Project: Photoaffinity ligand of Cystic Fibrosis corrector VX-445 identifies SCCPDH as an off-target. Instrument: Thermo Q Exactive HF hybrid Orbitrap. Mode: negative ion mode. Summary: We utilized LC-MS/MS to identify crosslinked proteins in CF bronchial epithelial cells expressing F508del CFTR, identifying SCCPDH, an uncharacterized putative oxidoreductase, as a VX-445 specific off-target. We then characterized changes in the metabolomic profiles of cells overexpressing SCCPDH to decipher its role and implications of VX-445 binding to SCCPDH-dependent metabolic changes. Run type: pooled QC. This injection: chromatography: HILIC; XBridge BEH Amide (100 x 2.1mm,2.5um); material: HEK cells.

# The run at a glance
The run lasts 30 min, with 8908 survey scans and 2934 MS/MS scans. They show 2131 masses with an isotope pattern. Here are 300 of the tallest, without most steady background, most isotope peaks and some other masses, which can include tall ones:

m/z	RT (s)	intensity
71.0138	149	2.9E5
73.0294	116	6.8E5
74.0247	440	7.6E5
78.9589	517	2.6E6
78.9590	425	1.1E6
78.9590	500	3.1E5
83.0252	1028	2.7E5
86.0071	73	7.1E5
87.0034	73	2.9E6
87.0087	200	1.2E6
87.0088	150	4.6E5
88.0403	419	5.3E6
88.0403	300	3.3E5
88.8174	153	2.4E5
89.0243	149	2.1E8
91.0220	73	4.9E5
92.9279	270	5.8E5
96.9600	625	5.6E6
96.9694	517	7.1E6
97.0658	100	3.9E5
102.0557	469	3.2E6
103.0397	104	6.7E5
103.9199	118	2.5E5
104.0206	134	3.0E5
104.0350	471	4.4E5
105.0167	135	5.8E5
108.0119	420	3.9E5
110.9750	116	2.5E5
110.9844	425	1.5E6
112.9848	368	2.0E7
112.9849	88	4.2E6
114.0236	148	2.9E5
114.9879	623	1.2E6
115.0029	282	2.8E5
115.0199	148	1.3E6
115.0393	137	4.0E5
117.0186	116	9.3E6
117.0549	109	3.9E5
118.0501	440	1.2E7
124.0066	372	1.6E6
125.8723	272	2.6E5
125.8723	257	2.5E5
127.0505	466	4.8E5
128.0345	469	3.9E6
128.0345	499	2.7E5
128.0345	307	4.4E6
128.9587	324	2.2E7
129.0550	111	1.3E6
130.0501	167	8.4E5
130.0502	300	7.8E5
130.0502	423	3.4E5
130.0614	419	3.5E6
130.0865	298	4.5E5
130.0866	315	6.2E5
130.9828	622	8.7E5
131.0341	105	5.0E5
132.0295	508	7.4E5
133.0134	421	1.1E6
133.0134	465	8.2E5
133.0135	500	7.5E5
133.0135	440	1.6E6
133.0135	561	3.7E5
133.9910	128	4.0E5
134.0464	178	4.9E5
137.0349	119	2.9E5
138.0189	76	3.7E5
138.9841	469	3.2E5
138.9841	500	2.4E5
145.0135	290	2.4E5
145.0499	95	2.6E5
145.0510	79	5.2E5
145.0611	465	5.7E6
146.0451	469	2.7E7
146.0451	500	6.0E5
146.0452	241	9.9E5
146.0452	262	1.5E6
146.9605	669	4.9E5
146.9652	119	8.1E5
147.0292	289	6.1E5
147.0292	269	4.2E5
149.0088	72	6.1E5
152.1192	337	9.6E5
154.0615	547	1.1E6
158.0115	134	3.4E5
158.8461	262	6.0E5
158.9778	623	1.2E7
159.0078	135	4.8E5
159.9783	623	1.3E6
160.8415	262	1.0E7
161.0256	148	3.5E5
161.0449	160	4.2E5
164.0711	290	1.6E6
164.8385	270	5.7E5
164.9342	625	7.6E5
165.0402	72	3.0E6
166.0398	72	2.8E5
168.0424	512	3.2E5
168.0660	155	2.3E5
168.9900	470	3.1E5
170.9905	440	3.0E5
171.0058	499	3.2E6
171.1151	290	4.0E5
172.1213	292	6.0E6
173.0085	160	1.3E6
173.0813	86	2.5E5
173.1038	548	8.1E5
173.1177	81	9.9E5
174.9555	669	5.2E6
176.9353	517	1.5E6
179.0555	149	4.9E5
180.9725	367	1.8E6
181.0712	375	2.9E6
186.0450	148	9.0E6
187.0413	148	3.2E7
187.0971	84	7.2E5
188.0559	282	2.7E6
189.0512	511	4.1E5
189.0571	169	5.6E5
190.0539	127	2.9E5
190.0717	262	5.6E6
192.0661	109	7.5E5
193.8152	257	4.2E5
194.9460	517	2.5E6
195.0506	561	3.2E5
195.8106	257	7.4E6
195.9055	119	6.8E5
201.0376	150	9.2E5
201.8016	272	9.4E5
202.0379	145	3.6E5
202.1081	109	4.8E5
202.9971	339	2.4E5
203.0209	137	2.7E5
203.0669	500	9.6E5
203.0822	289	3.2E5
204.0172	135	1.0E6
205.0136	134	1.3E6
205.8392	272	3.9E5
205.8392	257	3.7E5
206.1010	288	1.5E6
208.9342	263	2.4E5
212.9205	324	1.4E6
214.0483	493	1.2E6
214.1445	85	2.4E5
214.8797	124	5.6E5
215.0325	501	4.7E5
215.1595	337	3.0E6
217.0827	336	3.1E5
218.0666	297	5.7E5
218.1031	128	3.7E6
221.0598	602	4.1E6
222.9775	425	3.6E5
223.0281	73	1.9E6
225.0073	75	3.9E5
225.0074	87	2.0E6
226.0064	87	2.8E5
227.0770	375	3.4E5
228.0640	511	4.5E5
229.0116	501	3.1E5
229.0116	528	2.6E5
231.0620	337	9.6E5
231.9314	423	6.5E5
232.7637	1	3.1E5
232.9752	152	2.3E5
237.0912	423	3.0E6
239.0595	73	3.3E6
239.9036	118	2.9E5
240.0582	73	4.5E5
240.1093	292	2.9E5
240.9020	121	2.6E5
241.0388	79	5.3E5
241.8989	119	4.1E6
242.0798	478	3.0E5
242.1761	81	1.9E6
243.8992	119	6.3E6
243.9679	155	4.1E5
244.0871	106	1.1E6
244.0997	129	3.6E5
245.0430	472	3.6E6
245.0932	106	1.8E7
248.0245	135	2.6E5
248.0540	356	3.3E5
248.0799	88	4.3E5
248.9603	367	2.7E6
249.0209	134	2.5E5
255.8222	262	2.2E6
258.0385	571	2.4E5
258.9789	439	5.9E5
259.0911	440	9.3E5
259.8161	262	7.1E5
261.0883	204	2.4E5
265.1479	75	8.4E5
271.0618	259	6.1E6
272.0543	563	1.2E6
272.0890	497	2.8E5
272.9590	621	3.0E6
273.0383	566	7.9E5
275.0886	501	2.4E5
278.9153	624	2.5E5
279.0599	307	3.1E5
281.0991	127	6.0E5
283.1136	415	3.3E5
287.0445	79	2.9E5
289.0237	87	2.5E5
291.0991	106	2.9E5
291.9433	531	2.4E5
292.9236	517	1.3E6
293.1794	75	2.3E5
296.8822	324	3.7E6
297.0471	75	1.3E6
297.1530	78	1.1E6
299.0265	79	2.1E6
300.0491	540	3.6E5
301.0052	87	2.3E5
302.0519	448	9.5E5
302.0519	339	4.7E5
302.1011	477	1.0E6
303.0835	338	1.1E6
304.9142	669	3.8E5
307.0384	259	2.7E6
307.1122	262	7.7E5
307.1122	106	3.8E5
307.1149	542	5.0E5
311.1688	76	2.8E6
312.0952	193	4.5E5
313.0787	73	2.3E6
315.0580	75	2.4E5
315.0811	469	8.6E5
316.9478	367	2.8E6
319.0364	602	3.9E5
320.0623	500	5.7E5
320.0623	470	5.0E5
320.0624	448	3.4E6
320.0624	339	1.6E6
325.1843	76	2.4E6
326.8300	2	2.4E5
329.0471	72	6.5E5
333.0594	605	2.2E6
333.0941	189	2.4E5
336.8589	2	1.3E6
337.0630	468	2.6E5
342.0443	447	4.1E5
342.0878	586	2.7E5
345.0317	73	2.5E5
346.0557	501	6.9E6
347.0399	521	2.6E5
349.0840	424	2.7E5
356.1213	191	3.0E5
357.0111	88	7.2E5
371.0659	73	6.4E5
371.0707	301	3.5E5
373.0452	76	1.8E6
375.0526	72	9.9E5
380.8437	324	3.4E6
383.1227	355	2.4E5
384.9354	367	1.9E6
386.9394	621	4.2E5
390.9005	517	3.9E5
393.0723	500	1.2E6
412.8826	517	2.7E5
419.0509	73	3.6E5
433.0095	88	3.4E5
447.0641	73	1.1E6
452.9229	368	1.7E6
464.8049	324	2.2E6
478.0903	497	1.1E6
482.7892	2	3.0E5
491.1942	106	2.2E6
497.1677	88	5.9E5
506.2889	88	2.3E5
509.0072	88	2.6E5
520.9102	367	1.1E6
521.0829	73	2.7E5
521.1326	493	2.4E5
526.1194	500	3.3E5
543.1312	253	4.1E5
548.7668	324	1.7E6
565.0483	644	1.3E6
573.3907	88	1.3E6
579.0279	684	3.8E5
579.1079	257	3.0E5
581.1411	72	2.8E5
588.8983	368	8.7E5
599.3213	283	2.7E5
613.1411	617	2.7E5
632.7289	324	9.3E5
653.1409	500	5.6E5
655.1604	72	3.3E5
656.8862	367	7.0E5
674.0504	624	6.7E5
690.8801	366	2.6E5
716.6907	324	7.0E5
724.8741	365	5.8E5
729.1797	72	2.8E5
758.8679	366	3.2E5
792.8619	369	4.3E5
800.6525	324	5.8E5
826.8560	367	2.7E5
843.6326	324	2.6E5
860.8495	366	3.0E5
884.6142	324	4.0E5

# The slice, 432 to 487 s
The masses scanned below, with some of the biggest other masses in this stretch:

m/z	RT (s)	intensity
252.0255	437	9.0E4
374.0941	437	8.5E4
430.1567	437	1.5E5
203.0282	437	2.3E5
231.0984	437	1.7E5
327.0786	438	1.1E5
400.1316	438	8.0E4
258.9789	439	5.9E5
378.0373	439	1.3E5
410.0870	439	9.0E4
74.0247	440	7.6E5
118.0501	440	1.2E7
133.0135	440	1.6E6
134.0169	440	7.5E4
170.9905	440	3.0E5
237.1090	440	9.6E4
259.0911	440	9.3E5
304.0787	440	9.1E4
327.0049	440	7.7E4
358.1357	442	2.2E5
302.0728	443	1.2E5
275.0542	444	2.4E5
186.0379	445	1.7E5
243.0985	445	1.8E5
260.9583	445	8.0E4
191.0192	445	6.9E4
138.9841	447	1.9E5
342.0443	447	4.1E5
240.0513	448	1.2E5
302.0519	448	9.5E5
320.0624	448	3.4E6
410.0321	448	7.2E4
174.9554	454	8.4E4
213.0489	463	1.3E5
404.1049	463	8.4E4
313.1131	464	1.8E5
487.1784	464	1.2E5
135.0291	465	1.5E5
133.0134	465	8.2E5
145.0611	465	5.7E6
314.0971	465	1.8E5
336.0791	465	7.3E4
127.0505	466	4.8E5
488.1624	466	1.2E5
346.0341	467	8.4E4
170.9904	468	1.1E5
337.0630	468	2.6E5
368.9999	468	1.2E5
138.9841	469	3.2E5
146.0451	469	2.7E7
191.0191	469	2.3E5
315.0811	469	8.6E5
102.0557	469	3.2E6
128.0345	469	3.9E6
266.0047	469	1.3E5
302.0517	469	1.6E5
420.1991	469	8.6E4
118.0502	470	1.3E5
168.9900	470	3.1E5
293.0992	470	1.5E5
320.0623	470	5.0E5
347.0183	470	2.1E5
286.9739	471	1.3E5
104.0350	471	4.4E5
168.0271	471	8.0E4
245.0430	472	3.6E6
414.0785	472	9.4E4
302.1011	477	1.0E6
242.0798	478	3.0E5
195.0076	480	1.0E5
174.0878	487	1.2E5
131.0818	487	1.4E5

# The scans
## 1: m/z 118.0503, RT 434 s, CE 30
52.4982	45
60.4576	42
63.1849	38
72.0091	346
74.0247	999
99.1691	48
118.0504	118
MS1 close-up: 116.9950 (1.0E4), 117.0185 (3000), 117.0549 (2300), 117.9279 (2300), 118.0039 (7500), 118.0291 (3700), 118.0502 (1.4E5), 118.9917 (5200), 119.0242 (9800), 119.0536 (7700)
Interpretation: C4H9NO3, seen as [M-H]-; assigned to threonine, CC(O)C(N)C(=O)O. Estimated probability 0.93.
Possible structures for C4H9NO3 [M-H]- (probability):
threonine, CC(O)C(N)C(=O)O 0.93
other 0.07
Annotated peaks:
72.0091 C2H2NO2- (loss of C2H6O)
74.0247 C2H4NO2- glycinate
118.0504 precursor

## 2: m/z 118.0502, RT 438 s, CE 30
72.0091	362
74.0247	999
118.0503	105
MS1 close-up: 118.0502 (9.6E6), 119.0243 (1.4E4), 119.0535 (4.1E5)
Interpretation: C4H9NO3, seen as [M-H]-; assigned to threonine, CC(O)C(N)C(=O)O. Estimated probability 0.93.
Possible structures for C4H9NO3 [M-H]- (probability):
threonine, CC(O)C(N)C(=O)O 0.93
other 0.07
Annotated peaks:
72.0091 C2H2NO2- (loss of C2H6O)
74.0247 C2H4NO2- glycinate
118.0503 precursor

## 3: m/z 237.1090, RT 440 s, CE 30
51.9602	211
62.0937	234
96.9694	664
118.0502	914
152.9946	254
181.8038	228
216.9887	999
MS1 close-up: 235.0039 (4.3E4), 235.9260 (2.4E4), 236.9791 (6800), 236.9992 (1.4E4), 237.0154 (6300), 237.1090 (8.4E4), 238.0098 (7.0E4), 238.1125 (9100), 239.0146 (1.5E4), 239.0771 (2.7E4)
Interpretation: Composition C8H17N2O6-; not identified further. This ion alone may not settle the call. Much of the strong signal is not assigned to this ion.

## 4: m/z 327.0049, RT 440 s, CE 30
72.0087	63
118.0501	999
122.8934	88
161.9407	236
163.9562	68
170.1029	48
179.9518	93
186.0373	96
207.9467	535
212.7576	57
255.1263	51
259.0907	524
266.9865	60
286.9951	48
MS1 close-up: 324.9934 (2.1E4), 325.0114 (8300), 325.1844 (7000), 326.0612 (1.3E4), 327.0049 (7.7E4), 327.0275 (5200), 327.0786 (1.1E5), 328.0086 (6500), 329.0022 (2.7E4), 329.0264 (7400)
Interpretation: Formula: undetermined. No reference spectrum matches. The spectrum may be mixed.

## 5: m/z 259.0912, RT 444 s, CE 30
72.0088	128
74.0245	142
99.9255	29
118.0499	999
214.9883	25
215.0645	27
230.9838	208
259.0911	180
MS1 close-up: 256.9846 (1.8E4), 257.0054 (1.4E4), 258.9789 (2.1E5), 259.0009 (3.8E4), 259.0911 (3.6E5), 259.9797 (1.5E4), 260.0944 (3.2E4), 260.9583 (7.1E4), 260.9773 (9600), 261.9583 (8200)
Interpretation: Formula: undetermined. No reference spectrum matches.

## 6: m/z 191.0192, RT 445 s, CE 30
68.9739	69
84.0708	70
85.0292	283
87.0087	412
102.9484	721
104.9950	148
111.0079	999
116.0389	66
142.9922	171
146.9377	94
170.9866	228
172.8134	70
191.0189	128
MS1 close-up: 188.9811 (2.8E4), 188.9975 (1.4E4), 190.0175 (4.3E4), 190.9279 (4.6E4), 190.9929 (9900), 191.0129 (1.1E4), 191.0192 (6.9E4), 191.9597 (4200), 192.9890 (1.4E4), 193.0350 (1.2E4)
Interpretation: [M-H]- of C6H8O7; a weak lead is Citric acid, O=C(O)CC(O)(CC(=O)O)C(=O)O or something close to it. Estimated probability 0.67.
Possible structures for C6H8O7 [M-H]- (probability):
Citric acid, O=C(O)CC(O)(CC(=O)O)C(=O)O 0.49
2-(dioxiran-3-ylmethyl)-2-hydroxybutanedioic acid, O=C(O)CC(O)(CC1OO1)C(=O)O 0.05
4,5-dehydro-glucuronic acid, O=C(O)C1=C(O)C(O)C(O)C(O)O1 0.04
other 0.42
Annotated peaks:
85.0292 C4H5O2-
87.0087 C3H3O3-
111.0079 C5H3O3- (loss of CH4O4)
191.0189 precursor

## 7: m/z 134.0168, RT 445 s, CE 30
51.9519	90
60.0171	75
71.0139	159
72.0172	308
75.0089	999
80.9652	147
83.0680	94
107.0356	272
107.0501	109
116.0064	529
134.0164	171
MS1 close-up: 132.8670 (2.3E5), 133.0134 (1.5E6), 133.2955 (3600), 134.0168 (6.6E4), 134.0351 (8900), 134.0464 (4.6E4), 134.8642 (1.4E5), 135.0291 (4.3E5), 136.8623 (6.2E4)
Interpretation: Tentative composition C4H5O5-. What was isolated is the M+1 isotope of that ion.

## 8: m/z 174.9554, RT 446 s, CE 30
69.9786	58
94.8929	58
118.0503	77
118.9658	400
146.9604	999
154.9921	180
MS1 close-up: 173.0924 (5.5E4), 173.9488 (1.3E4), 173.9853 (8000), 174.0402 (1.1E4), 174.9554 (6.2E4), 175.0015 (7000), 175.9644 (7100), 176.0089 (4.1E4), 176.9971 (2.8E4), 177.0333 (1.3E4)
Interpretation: Likely inorganic or metal-containing ion. Estimated probability 0.80.

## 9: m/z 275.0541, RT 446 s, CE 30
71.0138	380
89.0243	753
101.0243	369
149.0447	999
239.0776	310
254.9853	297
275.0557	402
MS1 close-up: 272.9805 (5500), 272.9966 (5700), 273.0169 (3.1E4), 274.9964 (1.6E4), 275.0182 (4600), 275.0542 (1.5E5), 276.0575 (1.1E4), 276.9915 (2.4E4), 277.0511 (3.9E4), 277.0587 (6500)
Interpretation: Tentative composition C8H16ClO8-. Estimated probability 0.52.
Possible structures for C8H16O8 [M+Cl]- (probability):
OCC(O)C(O)C1OC(O)(CO)C(O)C1O 0.30
OCC(O)C1OC(O)C(O)(CO)C(O)C1O 0.04
glycero-galacto-Octulose, OCC(O)C1OC(O)(CO)C(O)C(O)C1O 0.03
other 0.63
Annotated peaks:
71.0138 C3H3O2-
89.0243 C3H5O3-
101.0243 C4H5O3-
149.0447 C5H9O5-
239.0776 C8H15O8- (loss of HCl)
275.0557 precursor

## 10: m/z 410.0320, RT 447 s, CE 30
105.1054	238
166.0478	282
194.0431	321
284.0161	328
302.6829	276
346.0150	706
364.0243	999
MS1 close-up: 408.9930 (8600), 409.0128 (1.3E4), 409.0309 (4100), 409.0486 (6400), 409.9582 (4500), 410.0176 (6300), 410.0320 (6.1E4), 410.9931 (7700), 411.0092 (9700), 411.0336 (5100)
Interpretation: Neutral losses: CH2O2 to 364.0243, CH2O2 + H2O to 346.0150. Formula candidates: C11H12N3O14- 0.54. If C11H12N3O14-: fragments: 364.0243 C10H10N3O12-, 346.0150 C10H8N3O11-, 284.0161 C9H6N3O8-. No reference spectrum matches.

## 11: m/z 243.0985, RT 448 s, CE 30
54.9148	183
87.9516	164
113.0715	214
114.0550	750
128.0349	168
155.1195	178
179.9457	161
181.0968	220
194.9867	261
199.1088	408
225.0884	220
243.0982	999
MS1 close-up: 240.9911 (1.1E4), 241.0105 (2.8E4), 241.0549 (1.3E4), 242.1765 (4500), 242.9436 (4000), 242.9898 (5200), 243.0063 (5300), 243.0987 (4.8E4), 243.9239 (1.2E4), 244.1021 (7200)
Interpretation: [M-H]- of C10H16N2O5; a weak lead is Prolylglutamic acid, O=C(O)CCC(NC(=O)C1CCCN1)C(=O)O or something close to it. Estimated probability 0.56.
Annotated peaks:
113.0715 C5H9N2O-
114.0550 C5H8NO2-
128.0349 C5H6NO3-
155.1195 C8H15N2O- (loss of C2O4)
181.0968 C9H13N2O2- (loss of CH2O3)
199.1088 C9H15N2O3- (loss of CO2)
225.0884 C10H13N2O4- (loss of H2O)
243.0982 precursor

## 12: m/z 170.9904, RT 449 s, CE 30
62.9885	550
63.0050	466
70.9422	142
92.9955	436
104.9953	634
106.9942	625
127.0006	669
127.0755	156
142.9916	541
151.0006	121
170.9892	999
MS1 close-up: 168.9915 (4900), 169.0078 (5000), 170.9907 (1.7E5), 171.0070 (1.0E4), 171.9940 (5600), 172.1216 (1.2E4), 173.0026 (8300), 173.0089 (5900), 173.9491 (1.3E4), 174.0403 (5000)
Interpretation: [M-H]- of C4H3F3O4; best candidate, uncertain: 2-(trifluoromethyl)propanedioic acid, O=C(O)C(C(=O)O)C(F)(F)F. Estimated probability 0.55.
Annotated peaks:
62.9885 CFO2-
63.0050 C2HF2-
92.9955 C3F3- (loss of CH2O4)
106.9942 C3HF2O2- (loss of CHFO2)
127.0006 C3H2F3O2- (loss of CO2)
170.9892 precursor

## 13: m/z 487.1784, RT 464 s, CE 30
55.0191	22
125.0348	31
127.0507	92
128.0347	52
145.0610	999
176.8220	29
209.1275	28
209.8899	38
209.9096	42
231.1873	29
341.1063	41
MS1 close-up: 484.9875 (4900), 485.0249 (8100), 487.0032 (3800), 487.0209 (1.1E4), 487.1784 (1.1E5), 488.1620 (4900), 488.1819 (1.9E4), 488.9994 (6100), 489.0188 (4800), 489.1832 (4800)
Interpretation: Formula candidates: C17H31N2O14- 0.19. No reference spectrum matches.

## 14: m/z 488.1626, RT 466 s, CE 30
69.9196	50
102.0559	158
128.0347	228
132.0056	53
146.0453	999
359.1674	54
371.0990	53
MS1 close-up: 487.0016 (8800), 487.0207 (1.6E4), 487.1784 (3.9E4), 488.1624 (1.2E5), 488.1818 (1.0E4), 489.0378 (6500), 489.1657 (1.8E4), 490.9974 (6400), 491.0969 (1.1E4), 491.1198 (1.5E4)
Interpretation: Formula: undetermined. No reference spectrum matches.

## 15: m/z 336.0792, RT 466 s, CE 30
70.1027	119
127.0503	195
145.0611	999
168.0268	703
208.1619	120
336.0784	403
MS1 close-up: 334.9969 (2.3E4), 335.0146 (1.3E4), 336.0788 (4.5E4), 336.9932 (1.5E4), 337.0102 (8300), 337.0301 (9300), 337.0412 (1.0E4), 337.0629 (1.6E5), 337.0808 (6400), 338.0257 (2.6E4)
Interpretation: Formula: undetermined. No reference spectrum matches.

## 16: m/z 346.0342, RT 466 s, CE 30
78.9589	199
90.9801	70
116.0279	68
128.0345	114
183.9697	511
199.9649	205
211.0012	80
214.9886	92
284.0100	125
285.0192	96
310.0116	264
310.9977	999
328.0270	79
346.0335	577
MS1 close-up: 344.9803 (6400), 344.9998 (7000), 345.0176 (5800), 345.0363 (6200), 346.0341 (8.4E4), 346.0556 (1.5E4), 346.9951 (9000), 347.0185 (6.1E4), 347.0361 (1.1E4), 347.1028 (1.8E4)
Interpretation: Neutral losses: H2O + NH3 to 310.9977, 2 H2O to 310.0116. Formula: undetermined. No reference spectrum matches.

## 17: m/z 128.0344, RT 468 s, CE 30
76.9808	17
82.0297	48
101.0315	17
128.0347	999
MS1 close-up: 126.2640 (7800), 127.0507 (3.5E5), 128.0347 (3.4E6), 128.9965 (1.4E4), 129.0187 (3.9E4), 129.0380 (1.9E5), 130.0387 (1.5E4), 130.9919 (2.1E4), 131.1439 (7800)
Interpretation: Composition C5H6NO3-; not identified further. Estimated probability 0.92.
Annotated peaks:
82.0297 C4H4NO- (loss of CH2O2)
128.0347 precursor

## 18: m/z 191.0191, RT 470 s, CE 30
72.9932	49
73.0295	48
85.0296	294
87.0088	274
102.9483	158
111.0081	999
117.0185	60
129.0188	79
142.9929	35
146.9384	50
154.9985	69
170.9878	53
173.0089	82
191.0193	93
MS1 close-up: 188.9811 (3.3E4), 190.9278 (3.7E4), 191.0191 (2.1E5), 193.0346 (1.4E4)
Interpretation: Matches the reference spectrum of Citric acid. Formula C6H8O7, ion [M-H]-, structure O=C(O)CC(O)(CC(=O)O)C(=O)O. Regioisomers cannot be ruled out by MS2.
Annotated peaks:
85.0296 C4H5O2-
87.0088 C3H3O3-
111.0081 C5H3O3- (loss of CH4O4)
129.0188 C5H5O4- (loss of CH2O3)
173.0089 C6H5O6- (loss of H2O)
191.0193 precursor

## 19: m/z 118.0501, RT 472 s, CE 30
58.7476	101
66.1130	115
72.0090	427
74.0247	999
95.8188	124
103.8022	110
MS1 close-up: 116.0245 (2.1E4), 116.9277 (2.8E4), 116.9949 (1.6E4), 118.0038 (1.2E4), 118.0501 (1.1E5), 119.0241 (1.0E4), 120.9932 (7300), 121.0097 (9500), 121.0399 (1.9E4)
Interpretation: C4H9NO3, seen as [M-H]-; assigned to threonine, CC(O)C(N)C(=O)O. Estimated probability 0.93.
Possible structures for C4H9NO3 [M-H]- (probability):
threonine, CC(O)C(N)C(=O)O 0.93
other 0.07
Annotated peaks:
72.0090 C2H2NO2- (loss of C2H6O)
74.0247 C2H4NO2- glycinate

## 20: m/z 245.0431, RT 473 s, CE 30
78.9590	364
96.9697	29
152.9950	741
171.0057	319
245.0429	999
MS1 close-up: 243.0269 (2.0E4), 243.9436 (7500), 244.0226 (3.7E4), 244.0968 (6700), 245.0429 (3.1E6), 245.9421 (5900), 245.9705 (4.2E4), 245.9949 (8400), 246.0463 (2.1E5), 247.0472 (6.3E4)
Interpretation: Composition C6H14O8P-; not identified further. Estimated probability 1.00.
Annotated peaks:
78.9590 O3P-
152.9950 C3H6O5P- (loss of C3H8O3)
171.0057 C3H8O6P- (loss of C3H6O2)
245.0429 precursor

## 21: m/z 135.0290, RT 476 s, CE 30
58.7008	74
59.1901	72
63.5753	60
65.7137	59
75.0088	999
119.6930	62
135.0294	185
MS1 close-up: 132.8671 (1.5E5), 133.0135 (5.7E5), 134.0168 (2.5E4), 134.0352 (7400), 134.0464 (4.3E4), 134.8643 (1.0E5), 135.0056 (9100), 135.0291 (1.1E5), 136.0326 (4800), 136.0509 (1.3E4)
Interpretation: Composition C4H7O5-; not identified further. A better scan would help confirm this. Estimated probability 0.98. The spectrum may be mixed.
Annotated peaks:
75.0088 C2H3O3- (loss of C2H4O2)
135.0294 precursor

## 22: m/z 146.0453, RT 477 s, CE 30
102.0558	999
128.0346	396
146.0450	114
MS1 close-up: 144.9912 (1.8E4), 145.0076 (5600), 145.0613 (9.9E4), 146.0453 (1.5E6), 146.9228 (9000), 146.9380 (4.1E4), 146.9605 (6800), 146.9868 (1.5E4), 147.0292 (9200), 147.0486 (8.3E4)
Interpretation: Composition C5H8NO4-; not identified further. Estimated probability 1.00.
Annotated peaks:
102.0558 C4H8NO2- (loss of CO2)
128.0346 C5H6NO3- (loss of H2O)
146.0450 precursor

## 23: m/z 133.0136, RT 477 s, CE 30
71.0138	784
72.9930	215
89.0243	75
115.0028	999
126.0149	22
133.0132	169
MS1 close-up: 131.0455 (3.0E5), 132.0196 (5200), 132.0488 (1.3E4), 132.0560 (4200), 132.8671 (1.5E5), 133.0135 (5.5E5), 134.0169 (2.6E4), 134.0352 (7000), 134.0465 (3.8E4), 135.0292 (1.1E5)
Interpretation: Composition C4H5O5-; not identified further. Estimated probability 0.92.
Annotated peaks:
71.0138 C3H3O2- (loss of CH2O3)
72.9930 C2HO3- (loss of C2H4O2)
89.0243 C3H5O3- (loss of CO2)
115.0028 C4H3O4- (loss of H2O)
133.0132 precursor

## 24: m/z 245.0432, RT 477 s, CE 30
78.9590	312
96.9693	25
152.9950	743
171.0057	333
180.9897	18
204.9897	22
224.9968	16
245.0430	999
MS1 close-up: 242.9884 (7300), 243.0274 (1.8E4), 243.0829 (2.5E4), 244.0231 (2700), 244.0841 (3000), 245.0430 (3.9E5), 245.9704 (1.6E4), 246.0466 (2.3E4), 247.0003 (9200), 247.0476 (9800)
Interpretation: Composition C6H14O8P-; not identified further. Estimated probability 1.00.
Annotated peaks:
78.9590 O3P-
152.9950 C3H6O5P- (loss of C3H8O3)
171.0057 C3H8O6P- (loss of C3H6O2)
245.0430 precursor

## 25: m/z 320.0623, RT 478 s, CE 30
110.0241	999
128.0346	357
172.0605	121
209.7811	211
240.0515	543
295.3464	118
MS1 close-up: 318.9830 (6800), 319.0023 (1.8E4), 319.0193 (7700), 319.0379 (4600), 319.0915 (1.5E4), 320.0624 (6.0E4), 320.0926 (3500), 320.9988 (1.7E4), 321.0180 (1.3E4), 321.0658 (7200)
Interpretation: Likely formula C11H15NO10 ([M-H]-, ion C11H14NO10-). Estimated probability 0.96.
Possible structures for C11H15NO10 [M-H]- (probability):
O=C(O)CCC(NC(=O)CC(O)(CC(=O)O)C(=O)O)C(=O)O 0.47
O=C(O)CCC(NC(=O)C(O)(CC(=O)O)CC(=O)O)C(=O)O 0.30
other 0.23
Annotated peaks:
110.0241 C5H4NO2-
128.0346 C5H6NO3-
172.0605 C7H10NO4-
240.0515 C10H10NO6- (loss of CH4O4)

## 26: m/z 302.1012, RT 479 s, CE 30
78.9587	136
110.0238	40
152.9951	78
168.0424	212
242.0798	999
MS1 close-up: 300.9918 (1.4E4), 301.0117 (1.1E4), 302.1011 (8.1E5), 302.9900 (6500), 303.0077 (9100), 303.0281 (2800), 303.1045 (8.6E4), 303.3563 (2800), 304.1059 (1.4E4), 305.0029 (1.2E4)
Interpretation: Composition C9H21NO8P-; not identified further. Estimated probability 1.00.
Possible structures (probability):
Glycero-3-phosphocholine, C[N+](C)(C)CCOP(=O)([O-])OCC(O)CO as [M+HCOO]- 0.28
CN(C)CCOP(=O)(O)OCC(O)CO as [M+CH3COO]- 0.09
beta-glycerylphosphocholine, C[N+](C)(C)CCOP(=O)([O-])OC(CO)CO as [M+HCOO]- 0.05
other 0.58
Annotated peaks:
78.9587 O3P-
110.0238 C5H4NO2-
152.9951 C3H6O5P-
168.0424 C4H11NO4P-
242.0798 C7H17NO6P- (loss of C2H4O2)

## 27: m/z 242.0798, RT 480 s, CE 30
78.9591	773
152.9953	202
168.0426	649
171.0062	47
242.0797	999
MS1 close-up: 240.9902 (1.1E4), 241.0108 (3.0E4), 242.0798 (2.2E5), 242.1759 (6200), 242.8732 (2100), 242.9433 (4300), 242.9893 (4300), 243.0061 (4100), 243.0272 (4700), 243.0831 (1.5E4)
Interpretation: Appears at about the same time as scan 26, which has this ion among its fragments, so it may be a piece formed before the scan. Going by this scan only: Composition C7H17NO6P-; not identified further. Estimated probability 1.00.
Annotated peaks:
78.9591 O3P-
152.9953 C3H6O5P- (loss of C4H11NO)
168.0426 C4H11NO4P- (loss of C3H6O2)
171.0062 C3H8O6P- (loss of C4H9N)
242.0797 precursor

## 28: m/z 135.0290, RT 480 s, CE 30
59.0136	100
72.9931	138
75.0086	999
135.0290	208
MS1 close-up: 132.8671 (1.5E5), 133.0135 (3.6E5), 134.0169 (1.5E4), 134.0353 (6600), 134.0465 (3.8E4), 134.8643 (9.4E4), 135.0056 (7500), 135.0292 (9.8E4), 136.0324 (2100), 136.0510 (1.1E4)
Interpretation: Composition C4H7O5-; not identified further. Estimated probability 0.99.
Annotated peaks:
59.0136 C2H3O2- (loss of C2H4O3)
72.9931 C2HO3- (loss of C2H6O2)
75.0086 C2H3O3- (loss of C2H4O2)
135.0290 precursor

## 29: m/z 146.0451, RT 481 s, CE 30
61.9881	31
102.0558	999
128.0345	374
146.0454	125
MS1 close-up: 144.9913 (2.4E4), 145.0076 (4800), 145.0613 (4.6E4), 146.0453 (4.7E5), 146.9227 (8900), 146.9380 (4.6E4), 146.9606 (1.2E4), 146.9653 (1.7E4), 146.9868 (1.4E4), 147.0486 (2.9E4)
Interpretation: Composition C5H8NO4-; not identified further. Estimated probability 1.00. Class: Carboxylic acids and derivatives.
Annotated peaks:
102.0558 C4H8NO2- (loss of CO2)
128.0345 C5H6NO3- (loss of H2O)
146.0454 precursor

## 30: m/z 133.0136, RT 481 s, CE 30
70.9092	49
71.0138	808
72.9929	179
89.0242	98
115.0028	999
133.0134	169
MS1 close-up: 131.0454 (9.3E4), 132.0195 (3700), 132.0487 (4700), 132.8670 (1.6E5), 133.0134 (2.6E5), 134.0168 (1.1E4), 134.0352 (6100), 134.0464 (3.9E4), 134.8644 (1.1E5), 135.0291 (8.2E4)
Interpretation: Composition C4H5O5-; not identified further. Estimated probability 0.92.
Annotated peaks:
71.0138 C3H3O2- (loss of CH2O3)
72.9929 C2HO3- (loss of C2H4O2)
89.0242 C3H5O3- (loss of CO2)
115.0028 C4H3O4- (loss of H2O)
133.0134 precursor

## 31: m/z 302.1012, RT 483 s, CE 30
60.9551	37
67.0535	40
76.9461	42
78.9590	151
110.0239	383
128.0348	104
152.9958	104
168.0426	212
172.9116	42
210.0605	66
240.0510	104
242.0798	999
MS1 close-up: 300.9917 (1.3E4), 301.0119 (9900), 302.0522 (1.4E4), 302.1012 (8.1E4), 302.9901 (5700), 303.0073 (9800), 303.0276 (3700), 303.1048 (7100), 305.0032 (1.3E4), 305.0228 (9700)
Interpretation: Composition C9H21NO8P-; not identified further. Estimated probability 1.00.
Possible structures (probability):
Glycero-3-phosphocholine, C[N+](C)(C)CCOP(=O)([O-])OCC(O)CO as [M+HCOO]- 0.28
CN(C)CCOP(=O)(O)OCC(O)CO as [M+CH3COO]- 0.09
beta-glycerylphosphocholine, C[N+](C)(C)CCOP(=O)([O-])OC(CO)CO as [M+HCOO]- 0.05
other 0.58
Annotated peaks:
78.9590 O3P-
110.0239 C5H4NO2-
128.0348 C5H6NO3-
152.9958 C3H6O5P-
168.0426 C4H11NO4P-
242.0798 C7H17NO6P- (loss of C2H4O2)

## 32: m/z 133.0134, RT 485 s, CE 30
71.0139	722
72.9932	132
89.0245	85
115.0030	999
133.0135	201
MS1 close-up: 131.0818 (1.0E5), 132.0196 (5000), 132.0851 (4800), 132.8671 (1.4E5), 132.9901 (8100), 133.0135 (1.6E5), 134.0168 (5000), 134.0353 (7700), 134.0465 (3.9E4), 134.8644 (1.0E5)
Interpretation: Composition C4H5O5-; not identified further. Estimated probability 0.92.
Annotated peaks:
71.0139 C3H3O2- (loss of CH2O3)
72.9932 C2HO3- (loss of C2H4O2)
89.0245 C3H5O3- (loss of CO2)
115.0030 C4H3O4- (loss of H2O)
133.0135 precursor

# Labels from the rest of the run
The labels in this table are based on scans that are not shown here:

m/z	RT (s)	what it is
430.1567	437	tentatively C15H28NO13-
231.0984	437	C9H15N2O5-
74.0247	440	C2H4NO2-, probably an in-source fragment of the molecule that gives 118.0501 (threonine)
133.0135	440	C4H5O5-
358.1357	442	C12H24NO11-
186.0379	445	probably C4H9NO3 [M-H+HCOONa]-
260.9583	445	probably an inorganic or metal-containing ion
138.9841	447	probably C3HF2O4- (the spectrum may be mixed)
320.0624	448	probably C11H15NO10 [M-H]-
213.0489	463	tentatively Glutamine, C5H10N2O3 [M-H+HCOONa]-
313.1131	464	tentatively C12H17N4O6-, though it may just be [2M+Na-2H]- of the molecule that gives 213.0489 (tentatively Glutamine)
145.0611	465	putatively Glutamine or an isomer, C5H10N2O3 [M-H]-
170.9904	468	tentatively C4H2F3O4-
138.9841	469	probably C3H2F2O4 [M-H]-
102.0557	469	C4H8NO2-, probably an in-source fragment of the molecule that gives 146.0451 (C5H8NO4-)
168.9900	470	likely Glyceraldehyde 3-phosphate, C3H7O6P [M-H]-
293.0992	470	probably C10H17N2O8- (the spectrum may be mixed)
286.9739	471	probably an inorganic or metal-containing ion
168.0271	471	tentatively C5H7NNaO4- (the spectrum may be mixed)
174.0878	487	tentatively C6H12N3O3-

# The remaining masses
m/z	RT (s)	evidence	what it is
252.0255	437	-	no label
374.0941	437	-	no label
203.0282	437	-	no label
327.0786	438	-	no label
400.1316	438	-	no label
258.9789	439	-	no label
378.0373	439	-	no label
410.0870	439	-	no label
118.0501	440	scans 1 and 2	threonine, C4H9NO3 [M-H]-
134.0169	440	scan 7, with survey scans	probably an isotope peak of 133.0135
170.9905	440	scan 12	tentatively 2-(trifluoromethyl)propanedioic acid, C4H3F3O4 [M-H]-
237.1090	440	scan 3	probably C8H17N2O6- (the spectrum may be mixed)
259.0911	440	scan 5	no label
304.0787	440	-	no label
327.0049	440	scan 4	no label
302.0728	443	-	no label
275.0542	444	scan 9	tentatively C8H16ClO8-
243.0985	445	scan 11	tentatively Prolylglutamic acid or an isomer, C10H16N2O5 [M-H]-
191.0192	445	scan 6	tentatively Citric acid or an isomer, C6H8O7 [M-H]-
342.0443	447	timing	probably [M+Na-2H]- of the molecule that gives 320.0624 (C11H15NO10)
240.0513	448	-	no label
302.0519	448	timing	probably [M-H-H2O]- of the molecule that gives 320.0624 (C11H15NO10)
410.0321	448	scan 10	no label
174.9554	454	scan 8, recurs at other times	probably an inorganic or metal-containing ion (perhaps background, or a peak's tail)
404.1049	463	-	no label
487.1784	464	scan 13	no label
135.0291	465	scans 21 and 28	probably C4H7O5- (the spectrum may be mixed)
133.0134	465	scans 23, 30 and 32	C4H5O5-
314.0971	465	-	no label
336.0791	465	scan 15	no label
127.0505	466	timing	probably [M-H-H2O]- of the molecule that gives 145.0611 (putatively Glutamine or an isomer)
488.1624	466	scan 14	no label
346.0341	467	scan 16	no label
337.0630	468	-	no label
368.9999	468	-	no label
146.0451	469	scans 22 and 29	C5H8NO4-
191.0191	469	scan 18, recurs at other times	putatively Citric acid, C6H8O7 [M-H]- (perhaps background, or a peak's tail)
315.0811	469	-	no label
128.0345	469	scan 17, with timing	C5H6NO3-, probably an in-source fragment of the molecule that gives 146.0451 (C5H8NO4-)
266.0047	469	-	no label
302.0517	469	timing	probably [M-H-H2O]- of the molecule that gives 320.0623 (C11H15NO10)
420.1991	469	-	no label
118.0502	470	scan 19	threonine, C4H9NO3 [M-H]-
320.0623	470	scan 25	probably C11H15NO10 [M-H]-
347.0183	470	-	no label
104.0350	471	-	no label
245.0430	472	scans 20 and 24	C6H14O8P-
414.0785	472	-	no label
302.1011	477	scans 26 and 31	C9H21NO8P-
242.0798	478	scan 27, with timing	C7H17NO6P-, probably an in-source fragment of the molecule that gives 302.1011 (C9H21NO8P-)
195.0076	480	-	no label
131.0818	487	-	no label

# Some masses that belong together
- At 440 s, 2 masses probably come from one molecule, threonine (C4H9NO3): 118.0501 [M-H]- and 74.0247 fragment.
- At 448 s, 3 masses probably come from one molecule, C11H15NO10: 320.0624 [M-H]-, 342.0443 [M+Na-2H]- and 302.0519 [M-H-H2O]-.
- At 465 s, 2 masses probably come from one molecule, putatively Glutamine or an isomer (C5H10N2O3): 145.0611 [M-H]- and 127.0505 [M-H-H2O]-.
- At 470 s, 2 masses probably come from one molecule, C11H15NO10: 320.0623 [M-H]- and 302.0517 [M-H-H2O]-.